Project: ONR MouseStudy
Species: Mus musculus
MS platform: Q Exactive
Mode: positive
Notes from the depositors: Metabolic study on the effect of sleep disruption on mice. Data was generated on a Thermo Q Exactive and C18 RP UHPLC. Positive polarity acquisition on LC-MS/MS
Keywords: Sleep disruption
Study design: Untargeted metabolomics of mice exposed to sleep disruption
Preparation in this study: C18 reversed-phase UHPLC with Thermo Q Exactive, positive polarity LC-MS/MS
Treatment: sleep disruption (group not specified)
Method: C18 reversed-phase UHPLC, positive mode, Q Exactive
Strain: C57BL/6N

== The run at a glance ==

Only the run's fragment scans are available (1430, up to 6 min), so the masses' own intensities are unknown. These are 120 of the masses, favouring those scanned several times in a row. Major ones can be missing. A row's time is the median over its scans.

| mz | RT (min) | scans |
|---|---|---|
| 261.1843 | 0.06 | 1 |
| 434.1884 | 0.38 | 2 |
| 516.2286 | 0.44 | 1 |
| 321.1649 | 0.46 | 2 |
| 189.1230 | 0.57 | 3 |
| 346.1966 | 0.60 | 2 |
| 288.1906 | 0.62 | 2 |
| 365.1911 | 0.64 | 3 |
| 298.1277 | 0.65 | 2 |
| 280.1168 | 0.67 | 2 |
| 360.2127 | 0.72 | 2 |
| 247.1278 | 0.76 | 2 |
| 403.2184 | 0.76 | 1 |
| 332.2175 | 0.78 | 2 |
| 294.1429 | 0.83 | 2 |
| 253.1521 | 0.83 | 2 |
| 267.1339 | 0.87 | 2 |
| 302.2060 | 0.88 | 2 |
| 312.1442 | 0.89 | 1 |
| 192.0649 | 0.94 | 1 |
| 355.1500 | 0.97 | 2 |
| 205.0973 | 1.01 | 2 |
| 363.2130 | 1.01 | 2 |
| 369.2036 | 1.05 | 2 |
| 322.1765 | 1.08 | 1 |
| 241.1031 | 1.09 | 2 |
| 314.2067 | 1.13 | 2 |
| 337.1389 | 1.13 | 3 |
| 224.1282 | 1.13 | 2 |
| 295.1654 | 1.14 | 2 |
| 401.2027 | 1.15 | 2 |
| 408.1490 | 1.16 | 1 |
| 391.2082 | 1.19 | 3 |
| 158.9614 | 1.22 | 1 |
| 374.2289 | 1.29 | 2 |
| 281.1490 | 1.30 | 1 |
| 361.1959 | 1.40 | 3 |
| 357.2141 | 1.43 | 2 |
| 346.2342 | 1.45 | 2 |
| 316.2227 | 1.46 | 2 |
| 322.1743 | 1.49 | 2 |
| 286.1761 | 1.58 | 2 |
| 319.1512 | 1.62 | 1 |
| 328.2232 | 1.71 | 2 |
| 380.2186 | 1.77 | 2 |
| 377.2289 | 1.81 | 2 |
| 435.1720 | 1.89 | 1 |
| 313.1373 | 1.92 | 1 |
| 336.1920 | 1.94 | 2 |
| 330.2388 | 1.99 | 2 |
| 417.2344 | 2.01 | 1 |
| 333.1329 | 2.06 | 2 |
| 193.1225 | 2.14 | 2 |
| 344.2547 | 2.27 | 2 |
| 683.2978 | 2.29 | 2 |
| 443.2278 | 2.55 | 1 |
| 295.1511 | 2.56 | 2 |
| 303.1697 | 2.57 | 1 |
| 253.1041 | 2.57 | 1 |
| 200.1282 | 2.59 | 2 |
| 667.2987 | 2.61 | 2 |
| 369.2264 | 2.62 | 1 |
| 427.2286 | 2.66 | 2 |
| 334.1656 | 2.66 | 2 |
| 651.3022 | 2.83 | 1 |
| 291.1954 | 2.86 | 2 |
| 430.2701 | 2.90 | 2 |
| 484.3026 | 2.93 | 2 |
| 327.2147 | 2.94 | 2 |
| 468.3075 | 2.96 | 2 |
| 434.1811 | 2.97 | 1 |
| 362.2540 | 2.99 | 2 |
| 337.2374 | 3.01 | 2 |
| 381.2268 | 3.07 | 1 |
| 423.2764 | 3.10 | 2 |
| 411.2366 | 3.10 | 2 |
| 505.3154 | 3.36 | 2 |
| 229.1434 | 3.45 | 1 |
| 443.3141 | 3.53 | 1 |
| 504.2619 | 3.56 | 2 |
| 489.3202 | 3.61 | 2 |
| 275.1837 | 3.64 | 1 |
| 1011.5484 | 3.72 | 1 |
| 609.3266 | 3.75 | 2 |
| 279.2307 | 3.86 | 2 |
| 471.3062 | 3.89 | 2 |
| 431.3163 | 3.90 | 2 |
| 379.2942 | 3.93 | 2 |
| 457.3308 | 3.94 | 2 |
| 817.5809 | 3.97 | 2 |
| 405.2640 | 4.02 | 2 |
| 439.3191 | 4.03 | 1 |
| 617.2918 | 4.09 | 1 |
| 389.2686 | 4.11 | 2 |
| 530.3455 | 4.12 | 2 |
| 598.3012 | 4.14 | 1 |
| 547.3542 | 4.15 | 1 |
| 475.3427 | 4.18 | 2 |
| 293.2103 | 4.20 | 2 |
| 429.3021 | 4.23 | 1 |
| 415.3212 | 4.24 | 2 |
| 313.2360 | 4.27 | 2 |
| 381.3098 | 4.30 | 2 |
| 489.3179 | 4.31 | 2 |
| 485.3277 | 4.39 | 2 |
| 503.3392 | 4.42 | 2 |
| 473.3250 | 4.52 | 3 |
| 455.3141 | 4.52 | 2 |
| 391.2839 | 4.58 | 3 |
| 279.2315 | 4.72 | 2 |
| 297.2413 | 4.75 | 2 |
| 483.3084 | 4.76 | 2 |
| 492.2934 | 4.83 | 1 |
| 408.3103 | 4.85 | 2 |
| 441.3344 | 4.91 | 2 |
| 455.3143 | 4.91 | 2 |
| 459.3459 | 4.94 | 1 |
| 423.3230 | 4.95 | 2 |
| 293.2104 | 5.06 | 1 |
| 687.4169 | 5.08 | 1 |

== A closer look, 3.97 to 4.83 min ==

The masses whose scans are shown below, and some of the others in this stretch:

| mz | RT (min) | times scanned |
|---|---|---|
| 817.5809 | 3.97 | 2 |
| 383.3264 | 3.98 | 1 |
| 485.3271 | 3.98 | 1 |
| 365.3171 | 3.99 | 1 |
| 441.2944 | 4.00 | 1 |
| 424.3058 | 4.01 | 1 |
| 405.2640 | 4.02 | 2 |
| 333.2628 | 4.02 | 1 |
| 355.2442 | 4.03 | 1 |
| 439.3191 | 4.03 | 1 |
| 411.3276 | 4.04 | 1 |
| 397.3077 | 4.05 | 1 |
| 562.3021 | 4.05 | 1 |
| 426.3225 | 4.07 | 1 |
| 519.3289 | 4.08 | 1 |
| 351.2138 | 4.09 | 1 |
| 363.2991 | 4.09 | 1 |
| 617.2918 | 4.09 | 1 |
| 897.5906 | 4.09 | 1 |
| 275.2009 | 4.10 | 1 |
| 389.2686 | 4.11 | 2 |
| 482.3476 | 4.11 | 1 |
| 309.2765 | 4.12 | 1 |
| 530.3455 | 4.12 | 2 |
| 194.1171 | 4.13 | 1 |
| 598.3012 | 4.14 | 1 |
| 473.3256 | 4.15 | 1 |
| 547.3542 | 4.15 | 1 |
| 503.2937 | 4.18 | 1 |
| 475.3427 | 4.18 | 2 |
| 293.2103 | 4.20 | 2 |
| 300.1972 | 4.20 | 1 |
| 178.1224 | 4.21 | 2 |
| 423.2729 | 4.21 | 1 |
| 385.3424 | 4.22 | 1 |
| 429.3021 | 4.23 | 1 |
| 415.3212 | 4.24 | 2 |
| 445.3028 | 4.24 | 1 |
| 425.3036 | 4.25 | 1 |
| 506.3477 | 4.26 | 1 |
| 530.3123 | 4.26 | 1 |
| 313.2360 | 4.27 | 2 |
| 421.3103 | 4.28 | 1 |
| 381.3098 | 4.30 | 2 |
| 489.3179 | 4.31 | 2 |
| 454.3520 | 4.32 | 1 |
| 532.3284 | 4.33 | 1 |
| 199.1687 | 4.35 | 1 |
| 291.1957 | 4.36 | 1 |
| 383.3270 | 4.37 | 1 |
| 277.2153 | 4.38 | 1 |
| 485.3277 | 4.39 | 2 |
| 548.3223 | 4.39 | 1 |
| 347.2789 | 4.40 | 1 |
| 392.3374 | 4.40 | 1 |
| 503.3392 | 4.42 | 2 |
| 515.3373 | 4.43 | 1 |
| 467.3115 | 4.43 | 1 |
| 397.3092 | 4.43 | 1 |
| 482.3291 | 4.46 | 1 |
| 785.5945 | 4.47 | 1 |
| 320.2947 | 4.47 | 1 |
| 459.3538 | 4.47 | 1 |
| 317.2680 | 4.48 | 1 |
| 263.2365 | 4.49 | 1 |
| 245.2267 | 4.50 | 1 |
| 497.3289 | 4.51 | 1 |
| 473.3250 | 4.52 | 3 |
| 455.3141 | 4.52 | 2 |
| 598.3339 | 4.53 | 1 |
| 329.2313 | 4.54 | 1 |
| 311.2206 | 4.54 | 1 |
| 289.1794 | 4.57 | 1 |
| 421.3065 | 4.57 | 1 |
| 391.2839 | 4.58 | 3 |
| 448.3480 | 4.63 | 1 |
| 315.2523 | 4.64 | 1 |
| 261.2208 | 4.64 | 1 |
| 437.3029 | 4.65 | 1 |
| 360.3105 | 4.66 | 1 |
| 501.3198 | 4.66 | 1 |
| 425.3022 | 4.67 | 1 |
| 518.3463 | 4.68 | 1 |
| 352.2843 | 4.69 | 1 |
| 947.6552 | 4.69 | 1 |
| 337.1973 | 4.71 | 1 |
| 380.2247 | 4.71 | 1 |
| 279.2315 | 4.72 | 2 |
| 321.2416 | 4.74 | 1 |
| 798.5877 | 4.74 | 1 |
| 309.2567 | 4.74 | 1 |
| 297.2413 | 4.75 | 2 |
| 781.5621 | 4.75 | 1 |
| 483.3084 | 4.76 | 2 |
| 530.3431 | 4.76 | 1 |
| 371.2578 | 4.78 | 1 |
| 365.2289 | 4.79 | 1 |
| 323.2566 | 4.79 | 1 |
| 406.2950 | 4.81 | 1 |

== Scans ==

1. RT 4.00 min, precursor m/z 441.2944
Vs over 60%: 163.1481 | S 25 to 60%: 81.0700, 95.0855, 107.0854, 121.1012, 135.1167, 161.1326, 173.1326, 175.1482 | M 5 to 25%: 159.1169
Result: Small ions: 173.1326 C13H17+, 163.1481 C12H19+, 161.1326 C12H17+, 159.1169 C12H15+, 135.1167 C10H15+, 107.0854 C8H11+, 95.0855 C7H11+, 81.0700 C6H9+. Formula candidates: C23H41N2O6+, score 0.24.

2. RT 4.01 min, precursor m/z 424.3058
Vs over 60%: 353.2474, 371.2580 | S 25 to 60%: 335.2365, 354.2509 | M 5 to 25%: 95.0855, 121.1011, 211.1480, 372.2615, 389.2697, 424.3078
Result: Likely 3-Dehydrocholic acid, CC(CCC(=O)O)C1CCC2C3C(O)CC4CC(=O)CCC4(C)C3CC(O)C12C or a close isomer (C24H38O5, [M+NH4]+). Class: Steroids and steroid derivatives.
Peak assignments: 424.3078: C24H42NO5+ precursor | 389.2697: C24H37O4+ loss of H2O + NH3 | 371.2580: C24H35O3+ loss of 2 H2O + NH3 | 353.2474: C24H33O2+ | 335.2365: C24H31O+ | 211.1480: C16H19+ | 95.0855: C7H11+
Possible structures for C24H38O5 [M+NH4]+ (probability): 3-Dehydrocholic acid, CC(CCC(=O)O)C1CCC2C3C(O)CC4CC(=O)CCC4(C)C3CC(O)C12C (38%) | something else (62%)

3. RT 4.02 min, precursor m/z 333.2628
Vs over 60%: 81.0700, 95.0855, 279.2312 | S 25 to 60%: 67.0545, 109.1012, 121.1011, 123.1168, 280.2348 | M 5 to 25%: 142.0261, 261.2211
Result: Ion C18H37O5+, likely [M+H]+ of C18H36O5; structure open. Class: Fatty Acyls.
Peak assignments: 279.2312: C18H31O2+ loss of 3 H2O | 261.2211: C18H29O+ | 123.1168: C9H15+ | 109.1012: C8H13+ | 95.0855: C7H11+ | 81.0700: C6H9+ | 67.0545: C5H7+
Possible structures for C18H36O5 [M+H]+ (probability): CCCCCC(O)C(O)CC(O)CCCCCCCCC(=O)O (in silico) (5%) | 9,10,13-trihydroxystearic acid, CCCCCC(O)CCC(O)C(O)CCCCCCCC(=O)O (4%) | 9,12,13-trihydroxyoctadecanoic acid, CCCCCC(O)C(O)CCC(O)CCCCCCCC(=O)O (in silico) (3%) | something else (88%)

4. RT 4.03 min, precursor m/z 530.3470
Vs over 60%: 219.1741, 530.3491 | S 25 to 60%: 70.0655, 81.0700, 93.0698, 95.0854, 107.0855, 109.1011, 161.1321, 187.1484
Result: Ion formula C31H48NO6+; adduct and structure open.
Peak assignments: 530.3491: C31H48NO6+ precursor | 219.1741: C15H23O+ | 187.1484: C14H19+ | 161.1321: C12H17+ | 109.1011: C8H13+ | 107.0855: C8H11+ | 95.0854: C7H11+ | 93.0698: C7H9+ | 81.0700: C6H9+ | 70.0655: C4H8N+

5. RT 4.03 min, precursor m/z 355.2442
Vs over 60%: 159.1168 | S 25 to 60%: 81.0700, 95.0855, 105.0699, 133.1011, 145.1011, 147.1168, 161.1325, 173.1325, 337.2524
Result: Appears at about the same time as scan 3, and the two masses fit one molecule, C18H36O5, as [M+H]+ there and [M+Na]+ here. The ion is then C18H36NaO5+.
Peak assignments: 173.1325: C13H17+ | 161.1325: C12H17+ | 159.1168: C12H15+ | 147.1168: C11H15+ | 145.1011: C11H13+ | 133.1011: C10H13+ | 105.0699: C8H9+ | 95.0855: C7H11+ | 81.0700: C6H9+

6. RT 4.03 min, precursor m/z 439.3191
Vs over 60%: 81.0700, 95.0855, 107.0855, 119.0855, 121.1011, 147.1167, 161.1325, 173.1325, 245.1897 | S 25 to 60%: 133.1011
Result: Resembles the [M+H-H2O]+ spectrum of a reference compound (CC(=CCCC(C)C1CCC2(C)C3=CCC4C(C)(C)C(=O)CCC4(C)C3CCC12C)C(=O)O, m/z 437.3414); the precursor differs by +O -CH2. (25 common, 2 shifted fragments) That gives C29H43O3+. The formula is firmer than the structure.
Peak assignments: 173.1325: C13H17+ | 161.1325: C12H17+ | 147.1167: C11H15+ | 133.1011: C10H13+ | 119.0855: C9H11+ | 107.0855: C8H11+ | 95.0855: C7H11+ | 81.0700: C6H9+

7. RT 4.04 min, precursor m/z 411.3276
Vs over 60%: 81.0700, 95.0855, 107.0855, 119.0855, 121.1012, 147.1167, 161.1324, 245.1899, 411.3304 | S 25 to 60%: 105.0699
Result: Small ions: 161.1324 C12H17+, 147.1167 C11H15+, 119.0855 C9H11+, 107.0855 C8H11+, 105.0699 C8H9+, 95.0855 C7H11+, 81.0700 C6H9+.

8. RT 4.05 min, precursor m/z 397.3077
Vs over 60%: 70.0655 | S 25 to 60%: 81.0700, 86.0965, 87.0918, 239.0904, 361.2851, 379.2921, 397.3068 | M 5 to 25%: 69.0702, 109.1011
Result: Ion formula probably C22H41N2O4+.
Peak assignments: 397.3068: C22H41N2O4+ precursor | 361.2851: C22H37N2O2+ loss of 2 H2O | 109.1011: C8H13+ | 87.0918: C4H11N2+ | 86.0965: C5H12N+ | 81.0700: C6H9+ | 70.0655: C4H8N+ | 69.0702: C5H9+

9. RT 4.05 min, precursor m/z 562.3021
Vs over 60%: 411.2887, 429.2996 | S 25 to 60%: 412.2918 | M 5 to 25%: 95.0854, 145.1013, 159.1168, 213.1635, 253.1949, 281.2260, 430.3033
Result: Ion C27H48NO9S+, likely [M+NH4]+ of C27H44O9S; structure open.

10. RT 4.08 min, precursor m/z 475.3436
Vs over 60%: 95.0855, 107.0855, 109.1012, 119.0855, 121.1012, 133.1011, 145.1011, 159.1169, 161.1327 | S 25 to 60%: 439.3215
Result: Ion formula C29H47O5+; adduct and structure open.
Peak assignments: 439.3215: C29H43O3+ loss of 2 H2O | 161.1327: C12H17+ | 159.1169: C12H15+ | 145.1011: C11H13+ | 133.1011: C10H13+ | 119.0855: C9H11+ | 109.1012: C8H13+ | 107.0855: C8H11+ | 95.0855: C7H11+

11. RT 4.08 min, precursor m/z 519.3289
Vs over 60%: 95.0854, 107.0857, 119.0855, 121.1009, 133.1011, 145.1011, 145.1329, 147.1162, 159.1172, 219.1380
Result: Small ions: 159.1172 C12H15+, 147.1162 C11H15+, 145.1011 C11H13+, 133.1011 C10H13+, 119.0855 C9H11+, 107.0857 C8H11+, 95.0854 C7H11+.

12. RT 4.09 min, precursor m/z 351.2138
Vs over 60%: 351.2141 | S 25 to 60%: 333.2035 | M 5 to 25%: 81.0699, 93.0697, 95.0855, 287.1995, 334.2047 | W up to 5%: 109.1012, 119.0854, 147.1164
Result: Ion formula probably C18H32NaO5+.
Peak assignments: 351.2141: C18H32NaO5+ precursor | 333.2035: C18H30NaO4+ loss of H2O | 287.1995: C17H28NaO2+ loss of CH2O2 + H2O | 147.1164: C11H15+ | 119.0854: C9H11+ | 109.1012: C8H13+ | 95.0855: C7H11+ | 93.0697: C7H9+ | 81.0699: C6H9+

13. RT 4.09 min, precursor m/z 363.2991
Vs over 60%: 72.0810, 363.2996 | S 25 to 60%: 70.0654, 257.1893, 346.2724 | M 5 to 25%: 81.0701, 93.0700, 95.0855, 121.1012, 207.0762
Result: Ion formula probably C22H39N2O2+.
Peak assignments: 363.2996: C22H39N2O2+ precursor | 346.2724: C22H36NO2+ loss of NH3 | 95.0855: C7H11+ | 93.0700: C7H9+ | 81.0701: C6H9+ | 72.0810: C4H10N+ | 70.0654: C4H8N+

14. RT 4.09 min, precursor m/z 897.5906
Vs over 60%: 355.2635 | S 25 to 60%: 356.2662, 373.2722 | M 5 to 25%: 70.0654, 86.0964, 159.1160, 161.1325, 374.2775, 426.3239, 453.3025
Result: Small ions: 161.1325 C12H17+, 159.1160 C12H15+, 86.0964 C5H12N+, 70.0654 C4H8N+. Possible markers: 86.0964 (leucine or isoleucine immonium), 70.0654 (proline immonium).

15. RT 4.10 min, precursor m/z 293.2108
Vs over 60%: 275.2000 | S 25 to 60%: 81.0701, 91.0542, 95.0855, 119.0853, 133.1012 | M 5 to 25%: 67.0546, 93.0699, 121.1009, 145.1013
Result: Ion formula C18H29O3+; adduct and structure open. Class: Fatty Acyls.
Peak assignments: 275.2000: C18H27O2+ loss of H2O | 145.1013: C11H13+ loss of C7H16O3 | 133.1012: C10H13+ loss of C8H16O3 | 119.0853: C9H11+ loss of C9H18O3 | 95.0855: C7H11+ loss of C11H18O3 | 93.0699: C7H9+ | 91.0542: C7H7+ | 81.0701: C6H9+ | 67.0546: C5H7+
Possible structures for C18H28O3 [M+H]+ (probability): FA 18:4+1O, CCC=CCC1C(=O)C=CC1CCCCCCCC(=O)O (10%) | something else (90%)

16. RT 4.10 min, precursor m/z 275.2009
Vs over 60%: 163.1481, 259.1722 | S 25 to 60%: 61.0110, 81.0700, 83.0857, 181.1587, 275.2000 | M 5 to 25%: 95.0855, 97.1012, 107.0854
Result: Ion formula C18H27O2+; adduct and structure open.
Peak assignments: 275.2000: C18H27O2+ precursor | 181.1587: C12H21O+ loss of C6H6O | 163.1481: C12H19+ loss of C6H8O2 | 107.0854: C8H11+ loss of C10H16O2 | 97.1012: C7H13+ loss of C11H14O2 | 95.0855: C7H11+ loss of C11H16O2 | 83.0857: C6H11+ loss of C12H16O2 | 81.0700: C6H9+ loss of C12H18O2

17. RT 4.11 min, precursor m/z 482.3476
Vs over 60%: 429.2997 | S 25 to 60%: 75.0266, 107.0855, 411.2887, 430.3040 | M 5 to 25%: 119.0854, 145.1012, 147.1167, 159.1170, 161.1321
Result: Ion C27H48NO6+, likely [M+NH4]+ of C27H44O6; structure open. Class: Steroids and steroid derivatives. A better scan would help confirm this.
Peak assignments: 429.2997: C27H41O4+ loss of 2 H2O + NH3 | 411.2887: C27H39O3+ | 161.1321: C12H17+ | 159.1170: C12H15+ | 147.1167: C11H15+ | 145.1012: C11H13+ | 119.0854: C9H11+ | 107.0855: C8H11+

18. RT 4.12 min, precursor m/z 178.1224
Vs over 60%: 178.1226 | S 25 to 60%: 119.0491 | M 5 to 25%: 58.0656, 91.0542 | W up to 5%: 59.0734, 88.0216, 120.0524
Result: Ion formula C11H16NO+; adduct and structure open. Class: Benzene and substituted derivatives.
Peak assignments: 178.1226: C11H16NO+ precursor | 119.0491: C8H7O+ loss of C3H9N | 91.0542: C7H7+ loss of C4H9NO | 58.0656: C3H8N+ loss of C8H8O
Possible structures for C11H16NO [M]+ (probability): (3-formylphenyl)methyl-trimethylazanium, C[N+](C)(C)Cc1cccc(C=O)c1 (34%) | (2-formylphenyl)methyl-trimethylazanium, C[N+](C)(C)Cc1ccccc1C=O (27%) | trimethyl(phenacyl)azanium, C[N+](C)(C)CC(=O)c1ccccc1 (16%) | (4-formylphenyl)methyl-trimethylazanium, C[N+](C)(C)Cc1ccc(C=O)cc1 (4%) | something else (19%)

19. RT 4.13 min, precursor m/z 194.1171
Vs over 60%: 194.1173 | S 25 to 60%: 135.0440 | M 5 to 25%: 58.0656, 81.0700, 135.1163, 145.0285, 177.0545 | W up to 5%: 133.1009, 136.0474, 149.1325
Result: Ion formula C11H16NO2+; adduct and structure open.
Peak assignments: 194.1173: C11H16NO2+ precursor | 135.1163: C10H15+ loss of CHNO2 | 135.0440: C8H7O2+ loss of C3H9N | 133.1009: C10H13+ loss of CH3NO2 | 81.0700: C6H9+ loss of C5H7NO2 | 58.0656: C3H8N+ loss of C8H8O2
Possible structures for C11H16NO2 [M]+ (probability): (4-carboxyphenyl)methyl-trimethylazanium, C[N+](C)(C)Cc1ccc(C(=O)O)cc1 (15%) | something else (85%)

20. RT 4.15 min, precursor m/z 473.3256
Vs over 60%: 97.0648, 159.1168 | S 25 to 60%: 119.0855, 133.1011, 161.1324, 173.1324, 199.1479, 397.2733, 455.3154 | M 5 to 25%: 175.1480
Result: Ion formula C29H45O5+; adduct and structure open.
Peak assignments: 455.3154: C29H43O4+ loss of H2O | 397.2733: C26H37O3+ loss of C3H8O2 | 199.1479: C15H19+ | 175.1480: C13H19+ | 173.1324: C13H17+ | 161.1324: C12H17+ | 159.1168: C12H15+ | 133.1011: C10H13+ | 119.0855: C9H11+ | 97.0648: C6H9O+

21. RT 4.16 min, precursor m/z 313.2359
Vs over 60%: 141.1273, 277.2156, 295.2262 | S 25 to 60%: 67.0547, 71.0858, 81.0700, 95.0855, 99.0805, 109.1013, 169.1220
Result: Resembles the [M+H-H2O]+ spectrum of 8-hydroxy-8-(3-octyloxiran-2-yl)octanoic acid (CCCCCCCCC1OC1C(O)CCCCCCC(=O)O, m/z 297.2424); the precursor differs by +O. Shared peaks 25, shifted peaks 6. That gives C18H33O4+. The scaffold is a hypothesis.
Peak assignments: 295.2262: C18H31O3+ loss of H2O | 277.2156: C18H29O2+ loss of 2 H2O | 141.1273: C9H17O+ loss of C9H16O3 | 109.1013: C8H13+ | 99.0805: C6H11O+ | 95.0855: C7H11+ | 81.0700: C6H9+ | 71.0858: C5H11+ | 67.0547: C5H7+

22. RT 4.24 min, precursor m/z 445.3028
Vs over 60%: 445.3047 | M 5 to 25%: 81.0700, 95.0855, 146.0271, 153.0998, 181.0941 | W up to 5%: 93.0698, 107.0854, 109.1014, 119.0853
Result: Small ions: 119.0853 C9H11+, 109.1014 C8H13+, 107.0854 C8H11+, 95.0855 C7H11+, 93.0698 C7H9+, 81.0700 C6H9+.

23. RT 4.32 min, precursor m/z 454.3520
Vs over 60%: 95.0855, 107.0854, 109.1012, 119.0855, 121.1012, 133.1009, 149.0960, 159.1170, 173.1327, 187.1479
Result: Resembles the [M+NH4]+ spectrum of a known compound (CCC1C(O)C2C(CC(O)C3(C)C(C(C)CC(C)C(=O)O)CCC23)C2(C)CCC(O)CC12, m/z 468.3684); the precursor differs by -CH2. 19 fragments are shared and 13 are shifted. Ion C26H48NO5+, neutral C26H44O5. The scaffold is a hypothesis.
Peak assignments: 187.1479: C14H19+ | 173.1327: C13H17+ | 159.1170: C12H15+ | 133.1009: C10H13+ | 119.0855: C9H11+ | 109.1012: C8H13+ | 107.0854: C8H11+ | 95.0855: C7H11+

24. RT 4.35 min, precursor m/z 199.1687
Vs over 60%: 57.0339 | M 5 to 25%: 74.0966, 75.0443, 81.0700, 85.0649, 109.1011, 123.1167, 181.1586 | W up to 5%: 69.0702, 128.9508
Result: Ion formula C12H23O2+; adduct and structure open.
Peak assignments: 181.1586: C12H21O+ loss of H2O | 123.1167: C9H15+ loss of C3H8O2 | 109.1011: C8H13+ loss of C4H10O2 | 85.0649: C5H9O+ loss of C7H14O | 81.0700: C6H9+ loss of C6H14O2 | 75.0443: C3H7O2+ loss of C9H16 | 69.0702: C5H9+ loss of C7H14O2 | 57.0339: C3H5O+ loss of C9H18O

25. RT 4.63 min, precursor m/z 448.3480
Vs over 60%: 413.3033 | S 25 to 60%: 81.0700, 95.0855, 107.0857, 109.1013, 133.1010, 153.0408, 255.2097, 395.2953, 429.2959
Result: Small ions: 133.1010 C10H13+, 109.1013 C8H13+, 107.0857 C8H11+, 95.0855 C7H11+, 81.0700 C6H9+.

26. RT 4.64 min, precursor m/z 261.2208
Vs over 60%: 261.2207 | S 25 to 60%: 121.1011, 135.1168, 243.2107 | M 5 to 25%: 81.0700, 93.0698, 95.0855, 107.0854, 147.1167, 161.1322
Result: Ion formula C18H29O+; adduct and structure open.
Peak assignments: 261.2207: C18H29O+ precursor | 243.2107: C18H27+ loss of H2O | 161.1322: C12H17+ loss of C6H12O | 147.1167: C11H15+ loss of C7H14O | 135.1168: C10H15+ loss of C8H14O | 107.0854: C8H11+ loss of C10H18O | 95.0855: C7H11+ loss of C11H18O | 93.0698: C7H9+ loss of C11H20O | 81.0700: C6H9+ loss of C12H20O

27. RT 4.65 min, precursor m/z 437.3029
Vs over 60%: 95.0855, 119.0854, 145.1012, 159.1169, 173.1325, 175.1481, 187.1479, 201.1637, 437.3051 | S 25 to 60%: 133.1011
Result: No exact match. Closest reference: enoxolone, CC1(C(=O)O)CCC2(C)CCC3(C)C(=CC(=O)C4C5(C)CCC(O)C(C)(C)C5CCC43C)C2C1 ([M+H-H2O]+ 453.3363), shifted by -16.0313 (-CH4). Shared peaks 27, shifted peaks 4. Ion formula C29H41O3+. The scaffold is a hypothesis.
Peak assignments: 437.3051: C29H41O3+ precursor | 201.1637: C15H21+ | 187.1479: C14H19+ | 175.1481: C13H19+ | 173.1325: C13H17+ | 159.1169: C12H15+ | 145.1012: C11H13+ | 133.1011: C10H13+ | 119.0854: C9H11+ | 95.0855: C7H11+

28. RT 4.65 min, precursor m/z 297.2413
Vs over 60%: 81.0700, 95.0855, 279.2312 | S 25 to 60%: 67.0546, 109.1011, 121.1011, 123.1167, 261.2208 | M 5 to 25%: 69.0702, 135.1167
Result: Ion formula C18H33O3+; adduct and structure open.
Peak assignments: 279.2312: C18H31O2+ loss of H2O | 261.2208: C18H29O+ loss of 2 H2O | 135.1167: C10H15+ loss of C8H18O3 | 123.1167: C9H15+ loss of C9H18O3 | 109.1011: C8H13+ loss of C10H20O3 | 95.0855: C7H11+ | 81.0700: C6H9+ | 69.0702: C5H9+ | 67.0546: C5H7+

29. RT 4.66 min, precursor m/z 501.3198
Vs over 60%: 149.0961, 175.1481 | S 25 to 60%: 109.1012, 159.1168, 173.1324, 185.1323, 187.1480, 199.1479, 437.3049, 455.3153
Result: Ion formula C30H45O6+; adduct and structure open. Class: Prenol lipids.
Peak assignments: 455.3153: C29H43O4+ loss of CH2O2 | 437.3049: C29H41O3+ loss of CH2O2 + H2O | 199.1479: C15H19+ | 187.1480: C14H19+ | 185.1323: C14H17+ | 175.1481: C13H19+ | 173.1324: C13H17+ | 159.1168: C12H15+ | 149.0961: C10H13O+ | 109.1012: C8H13+

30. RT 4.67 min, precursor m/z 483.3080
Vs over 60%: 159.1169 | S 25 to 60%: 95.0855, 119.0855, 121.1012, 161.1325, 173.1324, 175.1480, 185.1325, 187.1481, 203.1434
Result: Ion formula C30H43O5+; adduct and structure open.
Peak assignments: 203.1434: C14H19O+ | 187.1481: C14H19+ | 185.1325: C14H17+ | 175.1480: C13H19+ | 173.1324: C13H17+ | 161.1325: C12H17+ | 159.1169: C12H15+ | 119.0855: C9H11+ | 95.0855: C7H11+

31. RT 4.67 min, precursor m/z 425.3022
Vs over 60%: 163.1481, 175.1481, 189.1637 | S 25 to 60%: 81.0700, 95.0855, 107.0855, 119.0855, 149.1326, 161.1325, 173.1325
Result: Level 3: related to the [M+H]+ ion of 3-Hydroxy-11-ursen-28,13-olide, CC1CCC23CCC4(C)C5(C)CCC6C(C)(C)C(O)CCC6(C)C5C=CC4(OC2=O)C3C1C, with -C2H6 (-30.0470 Da). 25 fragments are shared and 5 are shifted. Ion C28H41O3+, neutral C28H40O3. The formula is firmer than the structure.
Peak assignments: 189.1637: C14H21+ | 175.1481: C13H19+ | 173.1325: C13H17+ | 163.1481: C12H19+ | 161.1325: C12H17+ | 149.1326: C11H17+ | 119.0855: C9H11+ | 107.0855: C8H11+ | 95.0855: C7H11+ | 81.0700: C6H9+

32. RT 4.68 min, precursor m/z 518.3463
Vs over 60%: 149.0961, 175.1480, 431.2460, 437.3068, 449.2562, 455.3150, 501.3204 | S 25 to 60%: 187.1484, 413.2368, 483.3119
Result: Ion C30H48NO6+, likely [M+NH4]+ of C30H44O6; structure open.
Peak assignments: 501.3204: C30H45O6+ loss of NH3 | 483.3119: C30H43O5+ loss of H2O + NH3 | 455.3150: C29H43O4+ loss of CH5NO2 | 437.3068: C29H41O3+ | 187.1484: C14H19+ | 175.1480: C13H19+ | 149.0961: C10H13O+

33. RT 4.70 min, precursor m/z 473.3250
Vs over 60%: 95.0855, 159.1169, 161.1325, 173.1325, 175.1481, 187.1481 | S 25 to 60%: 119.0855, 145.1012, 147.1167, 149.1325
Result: Ion C29H45O5+, likely [M+H]+ of C29H44O5; structure open.
Peak assignments: 187.1481: C14H19+ | 175.1481: C13H19+ | 173.1325: C13H17+ | 161.1325: C12H17+ | 159.1169: C12H15+ | 149.1325: C11H17+ | 147.1167: C11H15+ | 145.1012: C11H13+ | 119.0855: C9H11+ | 95.0855: C7H11+

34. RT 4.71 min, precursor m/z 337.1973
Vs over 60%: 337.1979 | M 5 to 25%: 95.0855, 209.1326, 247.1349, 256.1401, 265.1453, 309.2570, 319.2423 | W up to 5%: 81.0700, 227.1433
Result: Ion formula probably C17H30NaO5+. Another ion of the same compound would help confirm this.
Peak assignments: 337.1979: C17H30NaO5+ precursor | 227.1433: C16H19O+ | 209.1326: C16H17+ | 95.0855: C7H11+ | 81.0700: C6H9+

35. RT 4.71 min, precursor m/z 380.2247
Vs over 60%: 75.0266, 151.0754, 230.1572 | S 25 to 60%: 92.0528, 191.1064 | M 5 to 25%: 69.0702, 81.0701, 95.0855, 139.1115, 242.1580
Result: Ion C21H34NO3S+, likely [M+H]+ of C21H33NO3S; structure open. Class: Benzopyrans.
Peak assignments: 242.1580: C13H24NOS+ loss of C8H10O2 | 230.1572: C12H24NOS+ loss of C9H10O2 | 191.1064: C12H15O2+ loss of C9H19NOS | 151.0754: C9H11O2+ | 139.1115: C9H15O+ | 95.0855: C7H11+ | 92.0528: C3H10NS+ | 81.0701: C6H9+ | 75.0266: C3H7S+ | 69.0702: C5H9+
Possible structures for C21H33NO3S [M+H]+ (probability): CSCCNC(=O)C(C)CCCC1(C)CCc2cc(O)c(C)c(C)c2O1 (in silico) (21%) | something else (79%)

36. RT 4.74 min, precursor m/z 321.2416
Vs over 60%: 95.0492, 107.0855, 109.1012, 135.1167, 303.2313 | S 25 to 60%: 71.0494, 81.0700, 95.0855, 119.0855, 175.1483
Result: Ion C20H33O3+, likely [M+H]+ of C20H32O3; structure open.
Peak assignments: 303.2313: C20H31O2+ loss of H2O | 175.1483: C13H19+ loss of C7H14O3 | 135.1167: C10H15+ loss of C10H18O3 | 119.0855: C9H11+ | 109.1012: C8H13+ | 107.0855: C8H11+ | 95.0855: C7H11+ | 95.0492: C6H7O+ | 81.0700: C6H9+ | 71.0494: C4H7O+

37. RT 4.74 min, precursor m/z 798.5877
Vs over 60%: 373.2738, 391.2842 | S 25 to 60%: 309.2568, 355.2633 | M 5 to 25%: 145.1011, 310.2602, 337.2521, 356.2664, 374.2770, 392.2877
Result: Likely 12-Ketolithocholic acid, CC(CCC(=O)O)C1CCC2C3CCC4CC(O)CCC4(C)C3CC(=O)C12C or a close isomer (C24H38O4, [2M+NH4]+). Class: Steroids and steroid derivatives. Another ion of the same compound would help confirm this.
Peak assignments: 391.2842: C24H39O4+ | 373.2738: C24H37O3+ | 355.2633: C24H35O2+ | 337.2521: C24H33O+ | 309.2568: C23H33+ | 145.1011: C11H13+

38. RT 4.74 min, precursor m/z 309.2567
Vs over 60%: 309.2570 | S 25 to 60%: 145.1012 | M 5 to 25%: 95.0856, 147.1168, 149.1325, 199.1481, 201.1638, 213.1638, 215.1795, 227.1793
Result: Ion formula C23H33+; adduct and structure open. May be an in-source fragment.
Peak assignments: 309.2570: C23H33+ precursor | 227.1793: C17H23+ loss of C6H10 | 215.1795: C16H23+ loss of C7H10 | 213.1638: C16H21+ loss of C7H12 | 201.1638: C15H21+ loss of C8H12 | 199.1481: C15H19+ loss of C8H14 | 149.1325: C11H17+ loss of C12H16 | 147.1168: C11H15+ loss of C12H18 | 145.1012: C11H13+ loss of C12H20 | 95.0856: C7H11+

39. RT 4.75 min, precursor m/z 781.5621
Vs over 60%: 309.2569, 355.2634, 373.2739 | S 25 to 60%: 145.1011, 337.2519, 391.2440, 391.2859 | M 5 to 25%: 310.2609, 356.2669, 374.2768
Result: Elutes with scan 37, and together they fit one molecule, C24H38O4, as [2M+NH4]+ there and [2M+H]+ here. That would make the ion C48H77O8+.
Peak assignments: 391.2859: C24H39O4+ | 391.2440: C30H31+ | 373.2739: C24H37O3+ | 355.2634: C24H35O2+ | 337.2519: C24H33O+ | 309.2569: C23H33+ | 145.1011: C11H13+

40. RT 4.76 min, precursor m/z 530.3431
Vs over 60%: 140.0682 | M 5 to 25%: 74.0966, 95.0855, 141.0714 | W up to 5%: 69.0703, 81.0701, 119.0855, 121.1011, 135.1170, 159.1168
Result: Small ions: 95.0855 C7H11+, 74.0966 C4H12N+.

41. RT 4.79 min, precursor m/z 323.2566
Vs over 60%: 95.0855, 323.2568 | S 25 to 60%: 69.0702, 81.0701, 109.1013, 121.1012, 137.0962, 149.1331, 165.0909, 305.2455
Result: Ion formula C20H35O3+; adduct and structure open.
Peak assignments: 323.2568: C20H35O3+ precursor | 305.2455: C20H33O2+ loss of H2O | 165.0909: C10H13O2+ loss of C10H22O | 149.1331: C11H17+ loss of C9H18O3 | 137.0962: C9H13O+ loss of C11H22O2 | 109.1013: C8H13+ | 95.0855: C7H11+ | 81.0701: C6H9+ | 69.0702: C5H9+

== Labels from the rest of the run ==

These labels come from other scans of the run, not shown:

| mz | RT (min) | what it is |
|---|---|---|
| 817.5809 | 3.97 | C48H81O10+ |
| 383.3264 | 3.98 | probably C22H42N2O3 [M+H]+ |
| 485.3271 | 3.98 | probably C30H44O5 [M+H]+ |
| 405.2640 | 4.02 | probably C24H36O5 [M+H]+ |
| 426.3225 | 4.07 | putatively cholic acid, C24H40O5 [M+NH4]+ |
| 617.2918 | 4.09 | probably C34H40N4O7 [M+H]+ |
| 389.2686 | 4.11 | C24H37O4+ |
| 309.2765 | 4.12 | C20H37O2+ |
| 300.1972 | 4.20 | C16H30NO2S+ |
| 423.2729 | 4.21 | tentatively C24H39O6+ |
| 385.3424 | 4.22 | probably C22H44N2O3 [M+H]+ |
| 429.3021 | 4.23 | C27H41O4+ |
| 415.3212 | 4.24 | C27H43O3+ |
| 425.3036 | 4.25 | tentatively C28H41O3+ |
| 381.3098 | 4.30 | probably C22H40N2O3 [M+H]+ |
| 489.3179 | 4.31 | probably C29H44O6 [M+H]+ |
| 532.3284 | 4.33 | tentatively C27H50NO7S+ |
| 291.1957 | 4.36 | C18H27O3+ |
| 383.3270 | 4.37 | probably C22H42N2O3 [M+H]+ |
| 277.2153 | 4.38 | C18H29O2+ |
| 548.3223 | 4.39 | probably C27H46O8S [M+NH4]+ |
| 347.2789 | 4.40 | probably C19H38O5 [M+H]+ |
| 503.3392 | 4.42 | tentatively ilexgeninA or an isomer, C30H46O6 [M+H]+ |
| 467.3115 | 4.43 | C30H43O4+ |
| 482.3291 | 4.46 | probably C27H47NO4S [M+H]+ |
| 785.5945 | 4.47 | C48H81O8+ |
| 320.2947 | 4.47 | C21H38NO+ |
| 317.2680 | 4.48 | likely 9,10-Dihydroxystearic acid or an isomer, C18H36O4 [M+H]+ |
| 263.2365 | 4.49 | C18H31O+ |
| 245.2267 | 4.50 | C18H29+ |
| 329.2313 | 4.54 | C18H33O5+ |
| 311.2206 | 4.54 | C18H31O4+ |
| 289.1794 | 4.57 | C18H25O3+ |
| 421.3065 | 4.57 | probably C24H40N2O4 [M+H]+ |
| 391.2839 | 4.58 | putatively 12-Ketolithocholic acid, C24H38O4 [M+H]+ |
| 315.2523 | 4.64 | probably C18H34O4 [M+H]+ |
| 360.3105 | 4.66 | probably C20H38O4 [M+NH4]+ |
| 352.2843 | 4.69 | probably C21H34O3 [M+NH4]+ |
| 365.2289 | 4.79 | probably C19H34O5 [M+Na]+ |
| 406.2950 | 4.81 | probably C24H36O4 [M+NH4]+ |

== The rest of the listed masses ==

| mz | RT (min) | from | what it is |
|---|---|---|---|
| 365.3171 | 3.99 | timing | probably [M+H-H2O]+ of the molecule that gives 383.3264 (C22H42N2O3) |
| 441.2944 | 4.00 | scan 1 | unknown |
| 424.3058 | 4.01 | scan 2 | likely 3-Dehydrocholic acid or an isomer, C24H38O5 [M+NH4]+ |
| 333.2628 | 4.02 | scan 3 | probably C18H36O5 [M+H]+ |
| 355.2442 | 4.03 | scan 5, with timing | probably [M+Na]+ of the molecule that gives 333.2628 (C18H36O5) |
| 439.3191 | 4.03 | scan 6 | C29H43O3+ |
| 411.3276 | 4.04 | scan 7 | unknown |
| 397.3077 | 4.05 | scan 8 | tentatively C22H41N2O4+ |
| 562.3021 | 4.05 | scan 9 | probably C27H44O9S [M+NH4]+ |
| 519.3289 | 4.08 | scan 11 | unknown |
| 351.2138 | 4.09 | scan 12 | tentatively C18H32NaO5+ |
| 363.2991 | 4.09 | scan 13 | tentatively C22H39N2O2+ |
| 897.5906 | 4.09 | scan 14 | unknown |
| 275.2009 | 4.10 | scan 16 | C18H27O2+ |
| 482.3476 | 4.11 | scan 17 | probably C27H44O6 [M+NH4]+ |
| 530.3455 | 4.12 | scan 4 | C31H48NO6+ |
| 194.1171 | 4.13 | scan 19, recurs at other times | C11H16NO2+ (perhaps background, or a peak's tail) |
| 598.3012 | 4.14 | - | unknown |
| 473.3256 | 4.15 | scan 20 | C29H45O5+ |
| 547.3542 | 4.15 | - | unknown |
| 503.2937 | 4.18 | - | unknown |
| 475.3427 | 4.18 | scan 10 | C29H47O5+ |
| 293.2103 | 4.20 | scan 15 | C18H29O3+ |
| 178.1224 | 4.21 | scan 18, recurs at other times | C11H16NO+ (perhaps background, or a peak's tail) |
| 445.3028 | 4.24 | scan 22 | unknown |
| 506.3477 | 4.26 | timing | probably [M+NH4]+ of the molecule that gives 489.3179 (C29H44O6) |
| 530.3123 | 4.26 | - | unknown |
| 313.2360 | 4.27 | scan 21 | C18H33O4+ |
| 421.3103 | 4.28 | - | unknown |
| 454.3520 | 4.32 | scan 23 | probably C26H44O5 [M+NH4]+ |
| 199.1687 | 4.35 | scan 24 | C12H23O2+ |
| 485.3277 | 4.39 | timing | probably [M+H-H2O]+ of the molecule that gives 503.3392 (tentatively ilexgeninA or an isomer) |
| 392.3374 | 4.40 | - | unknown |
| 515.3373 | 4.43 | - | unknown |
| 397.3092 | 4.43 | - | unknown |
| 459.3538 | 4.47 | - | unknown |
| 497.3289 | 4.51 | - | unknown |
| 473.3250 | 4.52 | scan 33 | probably C29H44O5 [M+H]+ |
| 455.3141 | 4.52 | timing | probably [M+H-H2O]+ of the molecule that gives 473.3250 (C29H44O5) |
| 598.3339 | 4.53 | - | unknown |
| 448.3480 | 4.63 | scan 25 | unknown |
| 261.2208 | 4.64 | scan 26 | C18H29O+ |
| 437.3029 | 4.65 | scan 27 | C29H41O3+ |
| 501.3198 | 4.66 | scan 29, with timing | probably [M+H]+ of the molecule that gives 518.3463 (C30H44O6) |
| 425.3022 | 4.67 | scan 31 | probably C28H40O3 [M+H]+ |
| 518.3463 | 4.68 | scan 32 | probably C30H44O6 [M+NH4]+ |
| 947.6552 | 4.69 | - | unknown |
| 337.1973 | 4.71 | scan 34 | tentatively C17H30NaO5+ |
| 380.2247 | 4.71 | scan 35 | probably C21H33NO3S [M+H]+ |
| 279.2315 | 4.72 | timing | probably [M+H-2H2O]+ of the molecule that gives 315.2523 (C18H34O4) |
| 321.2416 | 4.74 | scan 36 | probably C20H32O3 [M+H]+ |
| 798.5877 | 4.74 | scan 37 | likely 12-Ketolithocholic acid or an isomer, C24H38O4 [2M+NH4]+ |
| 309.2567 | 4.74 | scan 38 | probably C23H33+ |
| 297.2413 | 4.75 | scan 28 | C18H33O3+ |
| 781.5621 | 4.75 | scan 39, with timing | probably [2M+H]+ of the molecule that gives 798.5877 (likely 12-Ketolithocholic acid or an isomer) |
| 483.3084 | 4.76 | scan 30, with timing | probably [M+H-H2O]+ of the molecule that gives 518.3463 (C30H44O6) |
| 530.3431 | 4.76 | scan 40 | unknown |
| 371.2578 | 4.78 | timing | probably [M+H-H2O]+ of the molecule that gives 406.2950 (C24H36O4) |
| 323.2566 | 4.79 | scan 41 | C20H35O3+ |

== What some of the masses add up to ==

- At 3.98 min, 2 masses probably come from one molecule, C22H42N2O3: 383.3264 [M+H]+ and 365.3171 [M+H-H2O]+.
- At 4.02 min, 2 masses probably come from one molecule, C18H36O5: 333.2628 [M+H]+ and 355.2442 [M+Na]+.
- At 4.31 min, 2 masses probably come from one molecule, C29H44O6: 489.3179 [M+H]+ and 506.3477 [M+NH4]+.
- At 4.42 min, 2 masses probably come from one molecule, tentatively ilexgeninA or an isomer (C30H46O6): 503.3392 [M+H]+ and 485.3277 [M+H-H2O]+.
- At 4.52 min, 2 masses probably come from one molecule, C29H44O5: 473.3250 [M+H]+ and 455.3141 [M+H-H2O]+.
- At 4.64 min, 2 masses probably come from one molecule, C18H34O4: 315.2523 [M+H]+ and 279.2315 [M+H-2H2O]+.
- At 4.68 min, 3 masses probably come from one molecule, C30H44O6: 518.3463 [M+NH4]+, 501.3198 [M+H]+ and 483.3084 [M+H-H2O]+.
- At 4.74 min, 2 masses probably come from one molecule, likely 12-Ketolithocholic acid or an isomer (C24H38O4): 798.5877 [2M+NH4]+ and 781.5621 [2M+H]+.
- At 4.81 min, 2 masses probably come from one molecule, C24H36O4: 406.2950 [M+NH4]+ and 371.2578 [M+H-H2O]+.